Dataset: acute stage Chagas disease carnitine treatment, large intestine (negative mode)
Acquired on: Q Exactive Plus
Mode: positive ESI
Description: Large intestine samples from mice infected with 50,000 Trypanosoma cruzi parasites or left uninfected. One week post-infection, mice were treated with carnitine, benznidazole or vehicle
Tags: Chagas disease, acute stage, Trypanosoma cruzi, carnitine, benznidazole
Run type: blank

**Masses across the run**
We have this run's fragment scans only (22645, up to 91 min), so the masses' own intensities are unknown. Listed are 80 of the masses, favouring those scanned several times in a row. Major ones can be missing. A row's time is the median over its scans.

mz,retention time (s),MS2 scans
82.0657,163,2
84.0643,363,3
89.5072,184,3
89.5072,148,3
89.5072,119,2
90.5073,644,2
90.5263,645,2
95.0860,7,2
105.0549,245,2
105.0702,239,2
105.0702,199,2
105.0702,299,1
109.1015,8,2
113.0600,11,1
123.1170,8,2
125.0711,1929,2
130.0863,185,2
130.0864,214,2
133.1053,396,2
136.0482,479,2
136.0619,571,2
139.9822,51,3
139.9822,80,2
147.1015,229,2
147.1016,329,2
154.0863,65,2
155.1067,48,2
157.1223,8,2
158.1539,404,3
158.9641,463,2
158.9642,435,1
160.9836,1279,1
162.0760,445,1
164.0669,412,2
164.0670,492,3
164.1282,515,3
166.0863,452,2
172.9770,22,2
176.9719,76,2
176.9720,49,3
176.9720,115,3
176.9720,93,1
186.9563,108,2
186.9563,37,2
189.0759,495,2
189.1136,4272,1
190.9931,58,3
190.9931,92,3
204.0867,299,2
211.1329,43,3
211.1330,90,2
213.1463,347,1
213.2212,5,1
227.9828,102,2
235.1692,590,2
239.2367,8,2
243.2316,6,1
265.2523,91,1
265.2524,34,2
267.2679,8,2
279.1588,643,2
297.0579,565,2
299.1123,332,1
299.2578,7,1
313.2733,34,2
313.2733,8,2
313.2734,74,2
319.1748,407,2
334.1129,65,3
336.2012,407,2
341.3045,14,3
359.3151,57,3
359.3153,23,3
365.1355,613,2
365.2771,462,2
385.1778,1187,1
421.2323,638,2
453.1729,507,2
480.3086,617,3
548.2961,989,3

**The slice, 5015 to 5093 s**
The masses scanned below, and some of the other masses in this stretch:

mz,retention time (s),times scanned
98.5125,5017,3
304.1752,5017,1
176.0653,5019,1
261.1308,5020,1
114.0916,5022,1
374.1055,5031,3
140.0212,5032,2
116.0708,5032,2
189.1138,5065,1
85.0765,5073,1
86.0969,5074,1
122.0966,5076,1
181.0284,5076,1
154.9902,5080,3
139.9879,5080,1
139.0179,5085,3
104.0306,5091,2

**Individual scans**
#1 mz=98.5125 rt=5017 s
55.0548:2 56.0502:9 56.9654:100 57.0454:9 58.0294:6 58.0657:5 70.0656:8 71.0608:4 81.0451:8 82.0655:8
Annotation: No confident formula. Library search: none.

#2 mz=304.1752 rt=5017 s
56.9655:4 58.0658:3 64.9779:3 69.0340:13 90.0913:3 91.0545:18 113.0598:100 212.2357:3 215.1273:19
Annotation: [M+NH4]+ of C14H22O6, probably C=C(C)C(=O)OCCOCCOCCOC(=O)C(=C)C. Likely class: Carboxylic acids and derivatives.
Structure candidates for C14H22O6 [M+NH4]+, most likely first: C=C(C)C(=O)OCCOCCOCCOC(=O)C(=C)C, p=0.74; not listed, p=0.26
Peaks: m/z 69.0340 C4H5O+ (*C(=O)C(=C)C); m/z 91.0545 C7H7+; m/z 113.0598 C6H9O2+ (*CCOC(=O)C(=C)C); m/z 215.1273 C11H19O4+ (C3H7NO2 lost)

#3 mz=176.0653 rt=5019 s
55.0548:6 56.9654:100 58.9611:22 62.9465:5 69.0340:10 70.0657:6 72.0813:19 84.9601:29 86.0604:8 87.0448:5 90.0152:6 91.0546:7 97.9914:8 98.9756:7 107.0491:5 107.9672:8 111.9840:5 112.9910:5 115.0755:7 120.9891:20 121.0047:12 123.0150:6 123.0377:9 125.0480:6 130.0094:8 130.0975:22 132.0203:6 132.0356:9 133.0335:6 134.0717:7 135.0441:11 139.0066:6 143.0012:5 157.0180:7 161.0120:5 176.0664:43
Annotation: No confident formula. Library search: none.

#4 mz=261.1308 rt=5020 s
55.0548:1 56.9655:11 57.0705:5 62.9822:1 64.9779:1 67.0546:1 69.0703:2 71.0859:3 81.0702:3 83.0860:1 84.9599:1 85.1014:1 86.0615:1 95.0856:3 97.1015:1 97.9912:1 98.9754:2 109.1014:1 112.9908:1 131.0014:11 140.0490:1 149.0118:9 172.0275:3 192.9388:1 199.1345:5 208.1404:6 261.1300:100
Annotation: The ion is C10H22NaO6+. This ion alone may not settle the call.

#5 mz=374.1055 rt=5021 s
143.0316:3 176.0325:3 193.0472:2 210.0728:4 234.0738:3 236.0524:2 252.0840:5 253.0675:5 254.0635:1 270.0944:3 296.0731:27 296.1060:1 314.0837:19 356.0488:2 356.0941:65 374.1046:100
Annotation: C13H21NNaO10+; most likely C13H21NO10 as [M+Na]+. No structure assigned.

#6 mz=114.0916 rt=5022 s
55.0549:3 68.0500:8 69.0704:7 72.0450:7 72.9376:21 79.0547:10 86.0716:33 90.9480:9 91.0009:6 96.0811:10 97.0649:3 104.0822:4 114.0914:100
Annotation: Tentatively Caprolactam, OC1=NCCCCC1 (C6H11NO, [M+H]+).
Structure candidates, most likely first: Caprolactam, OC1=NCCCCC1 as [M+H]+, p=0.66; Aminocaproic acid, NCCCCCC(=O)O as [M+H-H2O]+, p=0.04; not listed, p=0.30
Peaks: m/z 55.0549 C4H7+ (C2H5NO lost); m/z 68.0500 C4H6N+ (C2H6O lost); m/z 69.0704 C5H9+ (CH3NO lost); m/z 72.0450 C3H6NO+ (C3H6 lost); m/z 79.0547 C6H7+ (H2O + NH3 lost); m/z 96.0811 C6H10N+ (H2O lost); m/z 97.0649 C6H9O+ (NH3 lost); m/z 114.0914 C6H12NO+ precursor

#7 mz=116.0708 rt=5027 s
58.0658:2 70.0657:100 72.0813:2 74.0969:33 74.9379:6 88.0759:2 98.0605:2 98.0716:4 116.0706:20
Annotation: [M+H]+ of C5H9NO2, probably Proline, O=C(O)C1CCCN1.
Structure candidates for C5H9NO2 [M+H]+, most likely first: Proline, O=C(O)C1CCCN1, p=0.81; 2-(prop-1-enylamino)acetic acid, CC=CNCC(=O)O, p=0.03; not listed, p=0.16
Peaks: m/z 70.0657 C4H8N+ pyrrolinium (proline/pyrrolidine immonium); m/z 116.0706 C5H10NO2+ precursor

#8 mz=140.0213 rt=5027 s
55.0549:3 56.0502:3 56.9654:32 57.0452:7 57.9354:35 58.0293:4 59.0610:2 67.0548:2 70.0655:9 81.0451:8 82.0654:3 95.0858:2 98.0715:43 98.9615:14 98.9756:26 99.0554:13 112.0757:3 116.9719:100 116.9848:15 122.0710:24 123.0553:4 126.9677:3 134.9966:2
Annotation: No confident formula. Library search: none.

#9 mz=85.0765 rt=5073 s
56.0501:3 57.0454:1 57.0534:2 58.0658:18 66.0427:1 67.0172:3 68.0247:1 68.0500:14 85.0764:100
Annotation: Losses from the precursor: NH3 to 68.0500, HCN to 58.0658. No confident formula. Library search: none.

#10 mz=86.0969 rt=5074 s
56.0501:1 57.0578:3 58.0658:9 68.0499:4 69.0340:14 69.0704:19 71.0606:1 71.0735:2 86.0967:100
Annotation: Losses from the precursor: NH3 to 69.0704, C2H4 to 58.0658. No confident formula. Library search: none.

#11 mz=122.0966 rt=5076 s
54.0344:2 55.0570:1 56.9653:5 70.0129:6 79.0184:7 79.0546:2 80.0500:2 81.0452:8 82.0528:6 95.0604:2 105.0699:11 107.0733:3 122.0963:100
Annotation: C8H12N+; most likely C8H11N as [M+H]+. No structure assigned.

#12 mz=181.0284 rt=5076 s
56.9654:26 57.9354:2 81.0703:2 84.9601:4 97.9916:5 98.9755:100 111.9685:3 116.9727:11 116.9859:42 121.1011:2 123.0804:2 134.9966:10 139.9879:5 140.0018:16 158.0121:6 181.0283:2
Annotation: Likely inorganic or metal-containing ion.

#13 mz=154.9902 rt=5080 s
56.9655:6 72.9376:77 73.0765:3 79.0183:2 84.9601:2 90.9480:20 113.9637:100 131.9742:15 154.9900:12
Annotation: Likely inorganic or metal-containing ion.

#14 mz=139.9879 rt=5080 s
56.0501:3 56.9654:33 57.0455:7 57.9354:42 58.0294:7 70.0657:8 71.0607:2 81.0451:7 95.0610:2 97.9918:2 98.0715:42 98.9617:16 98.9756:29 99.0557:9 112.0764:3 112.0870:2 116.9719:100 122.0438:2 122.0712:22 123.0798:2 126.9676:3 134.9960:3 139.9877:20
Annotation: No confident formula. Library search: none.

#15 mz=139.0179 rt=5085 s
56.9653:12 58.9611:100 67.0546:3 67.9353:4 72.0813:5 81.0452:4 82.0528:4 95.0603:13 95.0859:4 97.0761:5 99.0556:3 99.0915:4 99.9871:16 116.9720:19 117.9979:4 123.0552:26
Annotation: No confident formula. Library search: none.

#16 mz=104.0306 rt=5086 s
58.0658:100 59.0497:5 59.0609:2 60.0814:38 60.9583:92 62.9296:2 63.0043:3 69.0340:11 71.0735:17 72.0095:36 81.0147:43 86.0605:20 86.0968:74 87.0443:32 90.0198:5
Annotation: No confident formula. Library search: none.

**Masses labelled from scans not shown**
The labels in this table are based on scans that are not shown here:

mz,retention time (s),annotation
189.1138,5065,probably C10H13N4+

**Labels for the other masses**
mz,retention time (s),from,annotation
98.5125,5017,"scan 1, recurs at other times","no label (perhaps background, or a peak's tail)"
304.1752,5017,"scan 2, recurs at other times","likely C=C(C)C(=O)OCCOCCOCCOC(=O)C(=C)C, C14H22O6 [M+NH4]+, usually a lab contaminant (perhaps background, or a peak's tail)"
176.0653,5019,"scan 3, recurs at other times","no label (perhaps background, or a peak's tail)"
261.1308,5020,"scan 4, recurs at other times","probably C10H22NaO6+ (perhaps background, or a peak's tail)"
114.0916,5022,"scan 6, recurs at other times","tentatively Caprolactam, C6H11NO [M+H]+, usually a lab contaminant (perhaps background, or a peak's tail)"
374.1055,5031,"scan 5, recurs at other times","probably C13H21NO10 [M+Na]+ (perhaps background, or a peak's tail)"
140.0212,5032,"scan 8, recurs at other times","no label (perhaps background, or a peak's tail)"
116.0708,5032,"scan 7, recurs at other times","likely Proline, C5H9NO2 [M+H]+ (perhaps background, or a peak's tail)"
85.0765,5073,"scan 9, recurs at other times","no label (perhaps background, or a peak's tail)"
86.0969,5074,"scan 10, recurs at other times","no label (perhaps background, or a peak's tail)"
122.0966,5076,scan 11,probably C8H11N [M+H]+
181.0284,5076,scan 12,probably an inorganic or metal-containing ion
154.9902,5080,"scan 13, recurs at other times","probably an inorganic or metal-containing ion (perhaps background, or a peak's tail)"
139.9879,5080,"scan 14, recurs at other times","no label (perhaps background, or a peak's tail)"
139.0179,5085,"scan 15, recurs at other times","no label (perhaps background, or a peak's tail)"
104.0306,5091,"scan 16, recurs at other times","no label (perhaps background, or a peak's tail)"